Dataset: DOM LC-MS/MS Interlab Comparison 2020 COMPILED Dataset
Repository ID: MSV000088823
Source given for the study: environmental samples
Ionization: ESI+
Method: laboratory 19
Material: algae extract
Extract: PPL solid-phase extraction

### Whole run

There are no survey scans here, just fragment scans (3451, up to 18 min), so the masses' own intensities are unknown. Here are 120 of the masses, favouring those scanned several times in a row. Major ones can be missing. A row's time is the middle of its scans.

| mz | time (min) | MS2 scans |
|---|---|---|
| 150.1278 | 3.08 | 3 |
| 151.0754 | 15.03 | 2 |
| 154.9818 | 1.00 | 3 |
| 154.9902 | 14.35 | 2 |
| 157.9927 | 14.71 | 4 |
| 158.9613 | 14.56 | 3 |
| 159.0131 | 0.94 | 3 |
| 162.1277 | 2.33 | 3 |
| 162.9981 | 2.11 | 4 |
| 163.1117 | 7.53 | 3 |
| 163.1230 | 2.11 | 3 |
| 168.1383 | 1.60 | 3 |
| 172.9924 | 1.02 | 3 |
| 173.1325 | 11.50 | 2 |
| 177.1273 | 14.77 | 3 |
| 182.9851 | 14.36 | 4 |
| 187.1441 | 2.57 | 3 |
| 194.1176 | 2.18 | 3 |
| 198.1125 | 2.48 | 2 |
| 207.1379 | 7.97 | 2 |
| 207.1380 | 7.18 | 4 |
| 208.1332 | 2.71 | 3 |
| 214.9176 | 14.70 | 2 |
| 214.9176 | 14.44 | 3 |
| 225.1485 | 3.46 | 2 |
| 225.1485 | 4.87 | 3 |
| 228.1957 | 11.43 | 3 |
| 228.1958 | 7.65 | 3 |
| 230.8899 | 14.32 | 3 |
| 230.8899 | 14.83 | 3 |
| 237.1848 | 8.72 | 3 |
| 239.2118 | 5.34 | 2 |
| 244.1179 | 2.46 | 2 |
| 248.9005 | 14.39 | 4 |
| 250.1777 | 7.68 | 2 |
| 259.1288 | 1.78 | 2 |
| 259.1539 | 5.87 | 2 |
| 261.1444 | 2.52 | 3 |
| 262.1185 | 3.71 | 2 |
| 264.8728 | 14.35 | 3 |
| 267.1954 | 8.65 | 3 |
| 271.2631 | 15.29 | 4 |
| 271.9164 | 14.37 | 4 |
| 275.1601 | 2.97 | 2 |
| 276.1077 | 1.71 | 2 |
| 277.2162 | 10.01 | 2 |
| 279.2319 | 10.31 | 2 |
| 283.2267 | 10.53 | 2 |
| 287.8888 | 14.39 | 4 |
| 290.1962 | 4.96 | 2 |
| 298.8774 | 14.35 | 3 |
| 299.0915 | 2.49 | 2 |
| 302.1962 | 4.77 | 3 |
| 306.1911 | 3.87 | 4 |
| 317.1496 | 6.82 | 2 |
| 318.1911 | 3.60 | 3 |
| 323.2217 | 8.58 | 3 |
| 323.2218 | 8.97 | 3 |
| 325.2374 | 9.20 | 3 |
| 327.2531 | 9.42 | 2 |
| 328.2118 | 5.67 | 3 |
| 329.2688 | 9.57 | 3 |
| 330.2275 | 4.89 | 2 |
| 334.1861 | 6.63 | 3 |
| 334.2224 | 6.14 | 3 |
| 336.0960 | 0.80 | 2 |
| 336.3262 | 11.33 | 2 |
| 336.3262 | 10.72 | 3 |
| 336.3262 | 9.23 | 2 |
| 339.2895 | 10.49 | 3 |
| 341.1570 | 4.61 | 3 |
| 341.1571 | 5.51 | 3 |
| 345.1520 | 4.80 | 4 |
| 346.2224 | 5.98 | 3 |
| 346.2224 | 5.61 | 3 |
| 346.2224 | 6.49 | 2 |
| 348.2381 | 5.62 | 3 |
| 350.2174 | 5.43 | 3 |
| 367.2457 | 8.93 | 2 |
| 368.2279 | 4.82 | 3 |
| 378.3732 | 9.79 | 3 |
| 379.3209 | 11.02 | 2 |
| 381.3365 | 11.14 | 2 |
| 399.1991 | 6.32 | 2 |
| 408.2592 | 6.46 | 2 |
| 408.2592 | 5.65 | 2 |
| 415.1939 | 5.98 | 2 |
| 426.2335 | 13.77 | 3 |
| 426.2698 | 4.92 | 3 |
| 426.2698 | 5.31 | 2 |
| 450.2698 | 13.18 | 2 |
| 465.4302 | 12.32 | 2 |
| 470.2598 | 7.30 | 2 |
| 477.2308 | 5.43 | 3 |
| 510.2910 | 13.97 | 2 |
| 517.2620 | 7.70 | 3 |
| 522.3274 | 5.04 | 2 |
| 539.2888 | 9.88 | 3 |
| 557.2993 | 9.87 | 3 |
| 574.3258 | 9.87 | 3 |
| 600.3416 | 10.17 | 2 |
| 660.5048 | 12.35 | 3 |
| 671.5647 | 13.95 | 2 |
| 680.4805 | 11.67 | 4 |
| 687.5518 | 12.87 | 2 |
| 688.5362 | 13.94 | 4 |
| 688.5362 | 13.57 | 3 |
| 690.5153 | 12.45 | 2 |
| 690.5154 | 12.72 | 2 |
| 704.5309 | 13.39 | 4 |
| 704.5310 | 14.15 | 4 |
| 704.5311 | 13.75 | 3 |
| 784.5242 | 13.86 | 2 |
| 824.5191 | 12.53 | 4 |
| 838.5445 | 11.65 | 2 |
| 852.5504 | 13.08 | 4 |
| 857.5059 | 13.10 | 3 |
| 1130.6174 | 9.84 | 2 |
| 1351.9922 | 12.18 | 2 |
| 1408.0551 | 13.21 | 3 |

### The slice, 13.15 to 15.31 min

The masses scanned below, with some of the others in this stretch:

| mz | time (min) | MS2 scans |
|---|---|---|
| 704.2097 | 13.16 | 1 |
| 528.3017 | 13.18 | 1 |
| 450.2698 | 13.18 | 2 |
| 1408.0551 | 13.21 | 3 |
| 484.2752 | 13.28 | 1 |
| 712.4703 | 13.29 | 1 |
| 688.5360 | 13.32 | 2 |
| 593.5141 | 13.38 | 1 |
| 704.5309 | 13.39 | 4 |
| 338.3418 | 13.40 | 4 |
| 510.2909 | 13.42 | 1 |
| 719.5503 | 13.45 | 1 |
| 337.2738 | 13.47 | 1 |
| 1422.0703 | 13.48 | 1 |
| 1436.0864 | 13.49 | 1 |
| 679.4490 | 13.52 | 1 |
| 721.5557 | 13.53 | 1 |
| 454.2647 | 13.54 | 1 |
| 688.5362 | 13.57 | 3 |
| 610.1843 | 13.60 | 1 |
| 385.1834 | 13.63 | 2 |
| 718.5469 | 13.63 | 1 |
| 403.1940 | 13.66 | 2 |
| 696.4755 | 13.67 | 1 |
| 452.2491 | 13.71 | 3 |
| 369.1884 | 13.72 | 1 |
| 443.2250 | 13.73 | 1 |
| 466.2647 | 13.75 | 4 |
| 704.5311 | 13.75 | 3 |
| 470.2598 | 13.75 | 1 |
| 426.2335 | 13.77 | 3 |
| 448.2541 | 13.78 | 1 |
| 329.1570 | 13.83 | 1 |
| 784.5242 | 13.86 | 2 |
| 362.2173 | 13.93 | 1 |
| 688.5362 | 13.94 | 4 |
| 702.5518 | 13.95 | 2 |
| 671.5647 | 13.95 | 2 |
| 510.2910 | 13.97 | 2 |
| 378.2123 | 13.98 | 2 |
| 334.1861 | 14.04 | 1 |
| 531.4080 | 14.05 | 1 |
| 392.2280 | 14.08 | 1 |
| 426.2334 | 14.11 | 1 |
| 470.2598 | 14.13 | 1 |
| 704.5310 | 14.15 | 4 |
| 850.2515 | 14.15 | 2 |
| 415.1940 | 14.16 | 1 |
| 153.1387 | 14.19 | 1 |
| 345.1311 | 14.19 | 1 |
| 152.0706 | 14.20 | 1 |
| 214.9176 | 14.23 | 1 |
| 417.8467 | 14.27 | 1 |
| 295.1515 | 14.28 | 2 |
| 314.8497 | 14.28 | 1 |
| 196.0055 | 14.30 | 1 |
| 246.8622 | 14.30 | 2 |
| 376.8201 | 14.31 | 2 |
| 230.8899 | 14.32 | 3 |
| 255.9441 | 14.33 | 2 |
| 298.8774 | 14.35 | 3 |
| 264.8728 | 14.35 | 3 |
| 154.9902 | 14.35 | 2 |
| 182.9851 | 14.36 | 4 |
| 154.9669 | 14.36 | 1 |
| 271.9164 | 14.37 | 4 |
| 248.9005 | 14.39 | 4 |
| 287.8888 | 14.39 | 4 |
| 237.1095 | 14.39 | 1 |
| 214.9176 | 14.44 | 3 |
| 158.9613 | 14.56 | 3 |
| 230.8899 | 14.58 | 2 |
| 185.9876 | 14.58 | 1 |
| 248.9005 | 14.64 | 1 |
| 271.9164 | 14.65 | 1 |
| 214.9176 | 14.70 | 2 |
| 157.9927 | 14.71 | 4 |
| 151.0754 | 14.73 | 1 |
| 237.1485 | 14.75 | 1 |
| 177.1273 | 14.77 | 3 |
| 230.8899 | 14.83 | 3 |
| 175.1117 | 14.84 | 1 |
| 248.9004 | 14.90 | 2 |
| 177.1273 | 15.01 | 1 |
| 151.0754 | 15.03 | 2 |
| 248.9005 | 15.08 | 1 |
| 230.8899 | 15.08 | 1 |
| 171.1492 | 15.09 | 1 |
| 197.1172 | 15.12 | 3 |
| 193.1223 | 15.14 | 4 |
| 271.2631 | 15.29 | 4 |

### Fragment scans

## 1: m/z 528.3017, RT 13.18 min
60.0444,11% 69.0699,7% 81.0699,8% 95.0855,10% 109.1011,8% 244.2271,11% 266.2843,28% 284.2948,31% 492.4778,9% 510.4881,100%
Small ions: 109.1011 C8H13+, 95.0855 C7H11+, 81.0699 C6H9+, 69.0699 C5H9+, 60.0444 C2H6NO+.

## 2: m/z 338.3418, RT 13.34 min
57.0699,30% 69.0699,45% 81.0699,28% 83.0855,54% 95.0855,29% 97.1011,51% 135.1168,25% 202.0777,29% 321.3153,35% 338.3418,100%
C22H44NO+; most likely C22H43NO as [M+H]+. No structure assigned. Confidence 0.95. Likely class: Fatty Acyls.
Annotated peaks:
338.3418 precursor
321.3153 C22H41O+ (loss of NH3)
135.1168 C10H15+
97.1011 C7H13+
95.0855 C7H11+
83.0855 C6H11+
81.0699 C6H9+
69.0699 C5H9+
57.0699 C4H9+

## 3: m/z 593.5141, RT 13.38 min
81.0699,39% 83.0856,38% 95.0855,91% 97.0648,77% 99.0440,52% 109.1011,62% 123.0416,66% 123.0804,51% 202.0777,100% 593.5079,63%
Small ions: 109.1011 C8H13+, 99.0440 C5H7O2+, 97.0648 C6H9O+, 95.0855 C7H11+, 83.0856 C6H11+, 81.0699 C6H9+.

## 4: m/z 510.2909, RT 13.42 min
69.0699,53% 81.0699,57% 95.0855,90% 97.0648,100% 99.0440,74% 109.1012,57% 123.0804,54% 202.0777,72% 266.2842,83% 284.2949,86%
Candidate ion formulas, none certain: C23H44NO11+, score 0.72. If C23H44NO11+: assigned ions: 284.2949 C18H38NO+, 266.2842 C18H36N+, 109.1012 C8H13+, 99.0440 C5H7O2+, 97.0648 C6H9O+, 95.0855 C7H11+, 81.0699 C6H9+, 69.0699 C5H9+.

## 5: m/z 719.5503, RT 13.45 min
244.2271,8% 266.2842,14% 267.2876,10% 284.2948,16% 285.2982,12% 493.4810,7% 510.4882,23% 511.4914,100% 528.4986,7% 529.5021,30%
Best ion formula, uncertain: C39H76NO10+. The selected precursor is its M+1 isotope peak.

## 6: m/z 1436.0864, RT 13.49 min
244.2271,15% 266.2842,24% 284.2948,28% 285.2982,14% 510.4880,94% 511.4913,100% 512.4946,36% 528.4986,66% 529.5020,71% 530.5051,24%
Ion formula C78H151N2O20+; adduct and structure open. This ion alone may not settle the call.

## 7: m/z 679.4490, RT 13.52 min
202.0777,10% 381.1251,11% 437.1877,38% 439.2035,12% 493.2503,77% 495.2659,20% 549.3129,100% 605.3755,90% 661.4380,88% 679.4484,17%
Neutral losses: H2O to 661.4380. Candidate ion formulas, none certain: C42H64O5P+, score 0.40; C32H63N4O11+, score 0.24.

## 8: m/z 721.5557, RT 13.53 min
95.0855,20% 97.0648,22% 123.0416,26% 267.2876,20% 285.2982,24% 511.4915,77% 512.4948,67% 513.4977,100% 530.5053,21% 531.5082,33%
Small ions: 97.0648 C6H9O+, 95.0855 C7H11+.

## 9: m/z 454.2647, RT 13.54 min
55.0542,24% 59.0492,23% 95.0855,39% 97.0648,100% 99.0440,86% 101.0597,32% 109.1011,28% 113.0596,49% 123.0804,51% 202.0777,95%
C20H40NO10+; most likely C20H36O10 as [M+NH4]+. No structure assigned. Confidence 0.85.
Annotated peaks:
113.0596 C6H9O2+
109.1011 C8H13+
101.0597 C5H9O2+
99.0440 C5H7O2+
97.0648 C6H9O+
95.0855 C7H11+
59.0492 C3H7O+
55.0542 C4H7+

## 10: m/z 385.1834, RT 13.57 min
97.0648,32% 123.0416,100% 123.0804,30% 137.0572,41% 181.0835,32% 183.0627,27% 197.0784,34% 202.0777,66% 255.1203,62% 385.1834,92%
Best ion formula, uncertain: C17H30NaO8+. Confidence 0.62.
Annotated peaks:
385.1834 precursor
255.1203 C11H20NaO5+
197.0784 C8H14NaO4+
183.0627 C7H12NaO4+
181.0835 C8H14NaO3+
137.0572 C6H10NaO2+
123.0416 C5H8NaO2+
97.0648 C6H9O+

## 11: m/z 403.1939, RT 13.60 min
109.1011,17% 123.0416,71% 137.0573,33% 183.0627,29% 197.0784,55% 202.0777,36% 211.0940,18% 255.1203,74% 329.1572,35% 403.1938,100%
Best ion formula, uncertain: C17H32NaO9+. Confidence 0.64.
Annotated peaks:
403.1938 precursor
329.1572 C14H26NaO7+ (loss of C3H6O2)
255.1203 C11H20NaO5+
211.0940 C9H16NaO4+
197.0784 C8H14NaO4+
183.0627 C7H12NaO4+
137.0573 C6H10NaO2+
123.0416 C5H8NaO2+
109.1011 C8H13+

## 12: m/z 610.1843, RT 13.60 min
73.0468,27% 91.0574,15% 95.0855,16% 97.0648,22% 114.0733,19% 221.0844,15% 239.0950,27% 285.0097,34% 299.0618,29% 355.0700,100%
Likely siloxane background ion. A better scan would help confirm this. Confidence 0.93.

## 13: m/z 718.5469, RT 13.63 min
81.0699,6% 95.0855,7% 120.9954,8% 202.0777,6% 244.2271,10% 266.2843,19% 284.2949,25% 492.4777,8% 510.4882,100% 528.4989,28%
C39H76NO10+; most likely C39H75NO10 as [M+H]+. No structure assigned. Confidence 0.91. Likely class: Sphingolipids.
Annotated peaks:
528.4989 C32H66NO4+
510.4882 C32H64NO3+
492.4777 C32H62NO2+
284.2949 C18H38NO+
266.2843 C18H36N+
244.2271 C14H30NO2+
95.0855 C7H11+
81.0699 C6H9+
Ranked candidates for C39H75NO10 [M+H]+:
CCCCCCCCCCCCCCCC(O)C(COC1OC(C(=O)OC)C(O)C(O)C1O)NC(=O)C(O)CCCCCCCCCCCC 16%
something else 84%

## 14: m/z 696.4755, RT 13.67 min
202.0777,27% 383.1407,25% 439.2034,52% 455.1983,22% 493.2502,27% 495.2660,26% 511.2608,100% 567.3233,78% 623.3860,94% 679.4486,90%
Best ion formula, uncertain: C42H67NO5P+. Confidence 0.62.
Annotated peaks:
679.4486 C42H64O5P+ (loss of NH3)
623.3860 C38H56O5P+ (loss of C4H11N)
567.3233 C34H48O5P+
511.2608 C30H40O5P+
495.2660 C30H40O4P+
455.1983 C26H32O5P+
439.2034 C26H32O4P+
383.1407 C22H24O4P+

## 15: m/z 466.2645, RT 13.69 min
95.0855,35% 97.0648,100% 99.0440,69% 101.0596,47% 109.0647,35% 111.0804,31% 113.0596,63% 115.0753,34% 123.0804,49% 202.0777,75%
C21H40NO10+; most likely C21H36O10 as [M+NH4]+. No structure assigned. Confidence 0.76.
Annotated peaks:
115.0753 C6H11O2+
113.0596 C6H9O2+
111.0804 C7H11O+
109.0647 C7H9O+
101.0596 C5H9O2+
99.0440 C5H7O2+
97.0648 C6H9O+
95.0855 C7H11+

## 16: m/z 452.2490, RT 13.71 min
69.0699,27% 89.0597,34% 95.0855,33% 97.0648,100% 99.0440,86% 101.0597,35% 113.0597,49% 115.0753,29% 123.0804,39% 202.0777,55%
Best ion formula, uncertain: C20H38NO10+. This ion alone may not settle the call. Confidence 0.84.
Annotated peaks:
115.0753 C6H11O2+
113.0597 C6H9O2+
101.0597 C5H9O2+
99.0440 C5H7O2+
97.0648 C6H9O+
95.0855 C7H11+
89.0597 C4H9O2+
69.0699 C5H9+

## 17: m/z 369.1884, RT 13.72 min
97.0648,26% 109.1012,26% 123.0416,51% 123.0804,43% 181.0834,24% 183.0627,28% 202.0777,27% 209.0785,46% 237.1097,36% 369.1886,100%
C17H30NaO7+; most likely C17H30O7 as [M+Na]+. No structure assigned. Confidence 0.81.
Annotated peaks:
369.1886 precursor
237.1097 C11H18NaO4+
209.0785 C9H14NaO4+
183.0627 C7H12NaO4+
181.0834 C8H14NaO3+
123.0416 C5H8NaO2+
109.1012 C8H13+
97.0648 C6H9O+

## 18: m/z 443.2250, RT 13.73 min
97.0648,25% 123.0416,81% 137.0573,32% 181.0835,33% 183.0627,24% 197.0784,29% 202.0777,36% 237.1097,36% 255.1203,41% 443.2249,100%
C20H36NaO9+; most likely C20H36O9 as [M+Na]+. No structure assigned. Confidence 0.73.
Annotated peaks:
443.2249 precursor
255.1203 C11H20NaO5+
237.1097 C11H18NaO4+
197.0784 C8H14NaO4+
183.0627 C7H12NaO4+
181.0835 C8H14NaO3+
137.0573 C6H10NaO2+
123.0416 C5H8NaO2+
97.0648 C6H9O+

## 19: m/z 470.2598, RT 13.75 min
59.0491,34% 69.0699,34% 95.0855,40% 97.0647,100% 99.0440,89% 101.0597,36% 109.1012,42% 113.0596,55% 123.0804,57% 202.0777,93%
C20H40NO11+; most likely C20H36O11 as [M+NH4]+. No structure assigned. Confidence 0.87.
Annotated peaks:
113.0596 C6H9O2+
109.1012 C8H13+
101.0597 C5H9O2+
99.0440 C5H7O2+
97.0647 C6H9O+
95.0855 C7H11+
69.0699 C5H9+
59.0491 C3H7O+

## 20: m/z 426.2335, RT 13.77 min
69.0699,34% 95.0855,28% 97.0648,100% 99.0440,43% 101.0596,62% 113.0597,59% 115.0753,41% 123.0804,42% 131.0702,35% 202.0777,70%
C18H36NO10+; most likely C18H32O10 as [M+NH4]+. No structure assigned. Confidence 0.76.
Annotated peaks:
131.0702 C6H11O3+
115.0753 C6H11O2+
113.0597 C6H9O2+
101.0596 C5H9O2+
99.0440 C5H7O2+
97.0648 C6H9O+
95.0855 C7H11+
69.0699 C5H9+

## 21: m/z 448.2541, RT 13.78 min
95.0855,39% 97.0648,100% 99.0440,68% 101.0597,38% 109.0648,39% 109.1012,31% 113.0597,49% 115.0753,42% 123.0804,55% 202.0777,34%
Best ion formula, uncertain: C21H38NO9+. This ion alone may not settle the call. Confidence 0.77.
Annotated peaks:
115.0753 C6H11O2+
113.0597 C6H9O2+
109.1012 C8H13+
109.0648 C7H9O+
101.0597 C5H9O2+
99.0440 C5H7O2+
97.0648 C6H9O+
95.0855 C7H11+

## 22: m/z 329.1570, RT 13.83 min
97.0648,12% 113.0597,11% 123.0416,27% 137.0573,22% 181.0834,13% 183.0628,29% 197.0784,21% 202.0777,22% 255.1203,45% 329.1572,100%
C14H26NaO7+; most likely C14H26O7 as [M+Na]+. No structure assigned. Confidence 0.81.
Annotated peaks:
329.1572 precursor
255.1203 C11H20NaO5+ (loss of C3H6O2)
197.0784 C8H14NaO4+
183.0628 C7H12NaO4+
181.0834 C8H14NaO3+
137.0573 C6H10NaO2+
123.0416 C5H8NaO2+
113.0597 C6H9O2+
97.0648 C6H9O+

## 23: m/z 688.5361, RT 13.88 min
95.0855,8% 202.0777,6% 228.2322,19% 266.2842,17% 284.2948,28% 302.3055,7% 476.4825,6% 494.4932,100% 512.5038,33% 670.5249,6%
[M+H]+ of C38H73NO9; probably alpha-glucuronyl ceramide, CCCCCCCCCCCCCCCC(O)C(COC1OC(C(=O)O)C(O)C(O)C1O)NC(=O)CCCCCCCCCCCCC or a near isomer. Confidence 0.74. Likely class: Sphingolipids.
Annotated peaks:
670.5249 C38H72NO8+ (loss of H2O)
512.5038 C32H66NO3+
494.4932 C32H64NO2+
476.4825 C32H62NO+
302.3055 C18H40NO2+
284.2948 C18H38NO+
266.2842 C18H36N+
228.2322 C14H30NO+
95.0855 C7H11+

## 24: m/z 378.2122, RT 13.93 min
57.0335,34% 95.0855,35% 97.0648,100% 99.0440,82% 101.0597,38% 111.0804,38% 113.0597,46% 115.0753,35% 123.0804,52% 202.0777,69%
C17H32NO8+; most likely C17H28O8 as [M+NH4]+. No structure assigned. Confidence 0.86.
Annotated peaks:
115.0753 C6H11O2+
113.0597 C6H9O2+
111.0804 C7H11O+
101.0597 C5H9O2+
99.0440 C5H7O2+
97.0648 C6H9O+
95.0855 C7H11+
57.0335 C3H5O+
Ranked candidates for C17H28O8 [M+NH4]+:
C(OCC(COCC1CO1)(COCC1CO1)COCC1CO1)C1CO1 13%
something else 87%

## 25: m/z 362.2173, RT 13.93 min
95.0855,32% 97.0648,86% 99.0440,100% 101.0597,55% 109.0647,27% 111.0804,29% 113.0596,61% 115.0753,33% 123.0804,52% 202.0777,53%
C17H32NO7+; most likely C17H28O7 as [M+NH4]+. No structure assigned. Confidence 0.86.
Annotated peaks:
115.0753 C6H11O2+
113.0596 C6H9O2+
111.0804 C7H11O+
109.0647 C7H9O+
101.0597 C5H9O2+
99.0440 C5H7O2+
97.0648 C6H9O+
95.0855 C7H11+

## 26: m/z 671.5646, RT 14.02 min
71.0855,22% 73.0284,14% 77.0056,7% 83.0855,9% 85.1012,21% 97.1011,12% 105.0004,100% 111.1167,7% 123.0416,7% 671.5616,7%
C40H79O5S+; most likely C40H78O5S as [M+H]+. No structure assigned. Confidence 0.77.
Annotated peaks:
671.5616 precursor
111.1167 C8H15+
105.0004 C3H5O2S+
97.1011 C7H13+
85.1012 C6H13+
83.0855 C6H11+
77.0056 C2H5OS+
73.0284 C3H5O2+
71.0855 C5H11+

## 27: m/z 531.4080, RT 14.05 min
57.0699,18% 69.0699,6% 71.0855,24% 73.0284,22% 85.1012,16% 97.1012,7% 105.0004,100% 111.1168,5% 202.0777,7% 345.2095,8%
[M+H]+ of C30H58O5S; probably CCCCCCCCCCCCOC(=O)CCSCCC(=O)OCCCCCCC(O)CCCCC or a near isomer. Confidence 0.86. Likely class: Carboxylic acids and derivatives.
Annotated peaks:
345.2095 C18H33O4S+
111.1168 C8H15+
105.0004 C3H5O2S+
97.1012 C7H13+
85.1012 C6H13+
73.0284 C3H5O2+
71.0855 C5H11+
69.0699 C5H9+
57.0699 C4H9+

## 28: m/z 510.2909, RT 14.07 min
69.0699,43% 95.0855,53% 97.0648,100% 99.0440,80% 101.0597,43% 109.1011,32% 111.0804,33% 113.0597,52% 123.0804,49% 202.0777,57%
Small ions: 113.0597 C6H9O2+, 111.0804 C7H11O+, 109.1011 C8H13+, 101.0597 C5H9O2+, 99.0440 C5H7O2+, 97.0648 C6H9O+, 95.0855 C7H11+, 69.0699 C5H9+.

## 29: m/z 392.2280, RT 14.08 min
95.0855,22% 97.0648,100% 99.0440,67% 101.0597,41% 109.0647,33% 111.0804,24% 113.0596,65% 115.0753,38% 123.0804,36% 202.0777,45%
C18H34NO8+; most likely C18H30O8 as [M+NH4]+. No structure assigned. Confidence 0.82.
Annotated peaks:
115.0753 C6H11O2+
113.0596 C6H9O2+
111.0804 C7H11O+
109.0647 C7H9O+
101.0597 C5H9O2+
99.0440 C5H7O2+
97.0648 C6H9O+
95.0855 C7H11+

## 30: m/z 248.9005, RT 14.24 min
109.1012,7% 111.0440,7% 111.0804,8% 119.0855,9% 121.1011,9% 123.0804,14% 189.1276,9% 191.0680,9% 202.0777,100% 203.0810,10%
Not annotated.

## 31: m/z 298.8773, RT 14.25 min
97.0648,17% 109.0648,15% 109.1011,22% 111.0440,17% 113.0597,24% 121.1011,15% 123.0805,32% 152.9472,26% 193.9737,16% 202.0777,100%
Small ions: 97.0648 C6H9O+.

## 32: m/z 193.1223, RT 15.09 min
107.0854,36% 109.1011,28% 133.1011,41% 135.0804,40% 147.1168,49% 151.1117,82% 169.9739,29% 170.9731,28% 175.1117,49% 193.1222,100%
Ion formula C12H17O2+; adduct and structure open. Confidence 1.00.
Annotated peaks:
193.1222 precursor
175.1117 C12H15O+ (loss of H2O)
151.1117 C10H15O+ (loss of C2H2O)
147.1168 C11H15+ (loss of CH2O2)
135.0804 C9H11O+ (loss of C3H6O)
133.1011 C10H13+ (loss of C2H4O2)
109.1011 C8H13+ (loss of C4H4O2)
107.0854 C8H11+ (loss of C4H6O2)

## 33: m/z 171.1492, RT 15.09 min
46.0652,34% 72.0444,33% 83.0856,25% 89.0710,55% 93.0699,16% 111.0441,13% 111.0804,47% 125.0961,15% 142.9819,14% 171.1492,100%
C9H19N2O+; most likely C9H18N2O as [M+H]+. No structure assigned. Confidence 0.98.
Annotated peaks:
171.1492 precursor
111.0804 C7H11O+ (loss of C2H8N2)
93.0699 C7H9+
89.0710 C3H9N2O+ (loss of C6H10)
83.0856 C6H11+ (loss of C3H8N2O)
72.0444 C3H6NO+ (loss of C6H13N)
46.0652 C2H8N+
Ranked candidates for C9H18N2O [M+H]+:
3-Cyclohexyl-1,1-dimethylurea, CN(C)C(=O)NC1CCCCC1 23%
something else 77%

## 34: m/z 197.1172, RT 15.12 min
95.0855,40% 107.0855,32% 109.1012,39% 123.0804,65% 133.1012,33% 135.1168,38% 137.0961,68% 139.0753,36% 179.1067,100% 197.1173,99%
C11H17O3+; most likely C11H16O3 as [M+H]+. No structure assigned. Confidence 0.77.
Annotated peaks:
197.1173 precursor
179.1067 C11H15O2+ (loss of H2O)
139.0753 C8H11O2+ (loss of C3H6O)
135.1168 C10H15+ (loss of CH2O3)
133.1012 C10H13+ (loss of CH2O2 + H2O)
109.1012 C8H13+ (loss of C3H4O3)
107.0855 C8H11+ (loss of C3H6O3)
95.0855 C7H11+
Ranked candidates for C11H16O3 [M+H]+:
Loliolide, CC1(C)CC(O)CC2(C)OC(=O)C=C12 17%
something else 83%

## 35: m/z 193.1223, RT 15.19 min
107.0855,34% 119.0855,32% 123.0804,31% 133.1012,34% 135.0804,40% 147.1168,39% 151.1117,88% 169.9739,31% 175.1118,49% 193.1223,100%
Ion formula C12H17O2+; adduct and structure open. Confidence 1.00.
Annotated peaks:
193.1223 precursor
175.1118 C12H15O+ (loss of H2O)
151.1117 C10H15O+ (loss of C2H2O)
147.1168 C11H15+ (loss of CH2O2)
135.0804 C9H11O+ (loss of C3H6O)
133.1012 C10H13+ (loss of C2H4O2)
119.0855 C9H11+ (loss of C3H6O2)
107.0855 C8H11+ (loss of C4H6O2)

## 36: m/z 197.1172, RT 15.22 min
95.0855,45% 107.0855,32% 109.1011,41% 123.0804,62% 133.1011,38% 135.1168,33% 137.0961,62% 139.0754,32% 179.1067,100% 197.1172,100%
C11H17O3+; most likely C11H16O3 as [M+H]+. No structure assigned. Confidence 0.76.
Annotated peaks:
197.1172 precursor
179.1067 C11H15O2+ (loss of H2O)
139.0754 C8H11O2+ (loss of C3H6O)
135.1168 C10H15+ (loss of CH2O3)
133.1011 C10H13+ (loss of CH2O2 + H2O)
109.1011 C8H13+ (loss of C3H4O3)
107.0855 C8H11+ (loss of C3H6O3)
95.0855 C7H11+
Ranked candidates for C11H16O3 [M+H]+:
Loliolide, CC1(C)CC(O)CC2(C)OC(=O)C=C12 17%
something else 83%

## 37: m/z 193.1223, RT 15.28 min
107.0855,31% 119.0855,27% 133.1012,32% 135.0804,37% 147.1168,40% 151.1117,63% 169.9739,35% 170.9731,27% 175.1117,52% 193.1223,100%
Ion formula C12H17O2+; adduct and structure open. Confidence 1.00.
Annotated peaks:
193.1223 precursor
175.1117 C12H15O+ (loss of H2O)
151.1117 C10H15O+ (loss of C2H2O)
147.1168 C11H15+ (loss of CH2O2)
135.0804 C9H11O+ (loss of C3H6O)
133.1012 C10H13+ (loss of C2H4O2)
119.0855 C9H11+ (loss of C3H6O2)
107.0855 C8H11+ (loss of C4H6O2)

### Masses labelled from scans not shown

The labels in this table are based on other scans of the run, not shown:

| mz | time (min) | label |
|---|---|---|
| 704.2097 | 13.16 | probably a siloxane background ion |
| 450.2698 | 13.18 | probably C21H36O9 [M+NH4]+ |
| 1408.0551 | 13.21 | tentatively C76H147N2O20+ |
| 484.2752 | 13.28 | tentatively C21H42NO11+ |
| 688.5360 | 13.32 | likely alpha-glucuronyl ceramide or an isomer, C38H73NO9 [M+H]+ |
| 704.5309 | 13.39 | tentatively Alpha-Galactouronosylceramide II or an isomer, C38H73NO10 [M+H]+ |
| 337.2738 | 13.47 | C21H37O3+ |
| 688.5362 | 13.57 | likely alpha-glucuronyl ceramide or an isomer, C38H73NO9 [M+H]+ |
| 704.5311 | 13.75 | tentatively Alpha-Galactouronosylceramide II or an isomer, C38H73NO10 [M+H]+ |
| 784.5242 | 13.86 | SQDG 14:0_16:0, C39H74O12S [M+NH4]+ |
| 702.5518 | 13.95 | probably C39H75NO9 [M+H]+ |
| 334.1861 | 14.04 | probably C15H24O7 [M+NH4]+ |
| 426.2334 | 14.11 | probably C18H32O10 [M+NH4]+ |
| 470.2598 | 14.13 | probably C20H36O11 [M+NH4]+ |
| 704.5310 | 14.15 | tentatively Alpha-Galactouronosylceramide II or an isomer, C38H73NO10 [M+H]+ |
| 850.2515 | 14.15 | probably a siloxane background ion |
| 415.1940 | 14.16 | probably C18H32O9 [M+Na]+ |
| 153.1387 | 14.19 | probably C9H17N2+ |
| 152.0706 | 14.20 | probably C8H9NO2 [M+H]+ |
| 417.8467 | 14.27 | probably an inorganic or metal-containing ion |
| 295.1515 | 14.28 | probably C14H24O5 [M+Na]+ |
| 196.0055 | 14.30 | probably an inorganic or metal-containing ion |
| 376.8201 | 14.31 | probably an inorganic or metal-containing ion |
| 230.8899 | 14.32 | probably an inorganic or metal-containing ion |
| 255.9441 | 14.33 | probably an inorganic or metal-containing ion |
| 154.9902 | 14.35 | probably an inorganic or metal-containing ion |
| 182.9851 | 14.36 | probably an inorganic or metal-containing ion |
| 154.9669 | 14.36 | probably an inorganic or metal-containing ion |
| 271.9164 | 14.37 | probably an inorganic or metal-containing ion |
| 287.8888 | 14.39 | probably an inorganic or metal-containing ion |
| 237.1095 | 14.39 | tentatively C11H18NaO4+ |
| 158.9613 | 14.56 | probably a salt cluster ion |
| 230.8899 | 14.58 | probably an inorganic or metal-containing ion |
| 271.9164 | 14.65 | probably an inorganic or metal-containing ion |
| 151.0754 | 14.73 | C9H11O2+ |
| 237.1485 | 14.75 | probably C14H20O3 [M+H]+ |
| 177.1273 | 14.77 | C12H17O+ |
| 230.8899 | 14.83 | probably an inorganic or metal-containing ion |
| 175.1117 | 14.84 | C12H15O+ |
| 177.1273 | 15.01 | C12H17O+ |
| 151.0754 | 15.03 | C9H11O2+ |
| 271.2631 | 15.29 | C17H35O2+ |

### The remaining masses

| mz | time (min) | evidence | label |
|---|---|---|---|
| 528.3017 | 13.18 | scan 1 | unknown |
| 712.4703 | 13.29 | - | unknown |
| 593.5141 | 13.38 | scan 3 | unknown |
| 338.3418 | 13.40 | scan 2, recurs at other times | probably C22H43NO [M+H]+ (perhaps background, or a peak's tail) |
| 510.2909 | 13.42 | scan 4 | unknown |
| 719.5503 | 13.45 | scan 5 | perhaps an isotope peak of C39H76NO10+ |
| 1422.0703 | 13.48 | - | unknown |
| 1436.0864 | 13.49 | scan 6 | probably C78H151N2O20+ |
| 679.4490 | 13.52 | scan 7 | unknown |
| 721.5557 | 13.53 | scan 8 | unknown |
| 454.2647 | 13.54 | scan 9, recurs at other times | probably C20H36O10 [M+NH4]+ (perhaps background, or a peak's tail) |
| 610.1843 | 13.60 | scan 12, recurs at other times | probably a siloxane background ion (perhaps background, or a peak's tail) |
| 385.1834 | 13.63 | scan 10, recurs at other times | tentatively C17H30NaO8+ (perhaps background, or a peak's tail) |
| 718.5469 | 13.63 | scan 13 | probably C39H75NO10 [M+H]+ |
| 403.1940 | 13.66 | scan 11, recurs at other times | tentatively C17H32NaO9+ (perhaps background, or a peak's tail) |
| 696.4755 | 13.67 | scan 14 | tentatively C42H67NO5P+ |
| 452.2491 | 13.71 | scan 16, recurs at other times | tentatively C20H38NO10+ (perhaps background, or a peak's tail) |
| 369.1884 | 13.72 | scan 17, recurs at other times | probably C17H30O7 [M+Na]+ (perhaps background, or a peak's tail) |
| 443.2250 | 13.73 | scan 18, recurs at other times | probably C20H36O9 [M+Na]+ (perhaps background, or a peak's tail) |
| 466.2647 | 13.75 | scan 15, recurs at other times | probably C21H36O10 [M+NH4]+ (perhaps background, or a peak's tail) |
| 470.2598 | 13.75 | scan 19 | probably C20H36O11 [M+NH4]+ |
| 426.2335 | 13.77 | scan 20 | probably C18H32O10 [M+NH4]+ |
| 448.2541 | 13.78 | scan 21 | tentatively C21H38NO9+ |
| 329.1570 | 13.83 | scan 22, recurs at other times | probably C14H26O7 [M+Na]+ (perhaps background, or a peak's tail) |
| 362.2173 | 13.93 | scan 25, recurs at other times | probably C17H28O7 [M+NH4]+ (perhaps background, or a peak's tail) |
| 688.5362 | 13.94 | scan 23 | likely alpha-glucuronyl ceramide or an isomer, C38H73NO9 [M+H]+ |
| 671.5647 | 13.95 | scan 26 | probably C40H78O5S [M+H]+ |
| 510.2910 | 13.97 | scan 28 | unknown |
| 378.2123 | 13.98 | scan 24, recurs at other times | probably C17H28O8 [M+NH4]+ (perhaps background, or a peak's tail) |
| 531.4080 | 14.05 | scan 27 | likely CCCCCCCCCCCCOC(=O)CCSCCC(=O)OCCCCCCC(O)CCCCC or an isomer, C30H58O5S [M+H]+, usually a lab contaminant |
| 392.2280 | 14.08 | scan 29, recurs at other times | probably C18H30O8 [M+NH4]+ (perhaps background, or a peak's tail) |
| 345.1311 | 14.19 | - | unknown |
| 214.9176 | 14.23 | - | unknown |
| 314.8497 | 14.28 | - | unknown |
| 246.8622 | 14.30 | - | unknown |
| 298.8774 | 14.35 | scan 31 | unknown |
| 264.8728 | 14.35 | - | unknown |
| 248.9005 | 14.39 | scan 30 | unknown |
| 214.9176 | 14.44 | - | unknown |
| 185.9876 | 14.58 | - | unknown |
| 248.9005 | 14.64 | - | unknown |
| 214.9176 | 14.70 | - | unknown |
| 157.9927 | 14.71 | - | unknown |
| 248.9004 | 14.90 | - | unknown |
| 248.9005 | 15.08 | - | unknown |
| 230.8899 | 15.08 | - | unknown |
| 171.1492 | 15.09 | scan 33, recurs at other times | probably C9H18N2O [M+H]+ (perhaps background, or a peak's tail) |
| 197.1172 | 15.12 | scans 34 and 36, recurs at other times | probably C11H16O3 [M+H]+ (perhaps background, or a peak's tail) |
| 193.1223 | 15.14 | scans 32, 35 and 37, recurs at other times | C12H17O2+ (perhaps background, or a peak's tail) |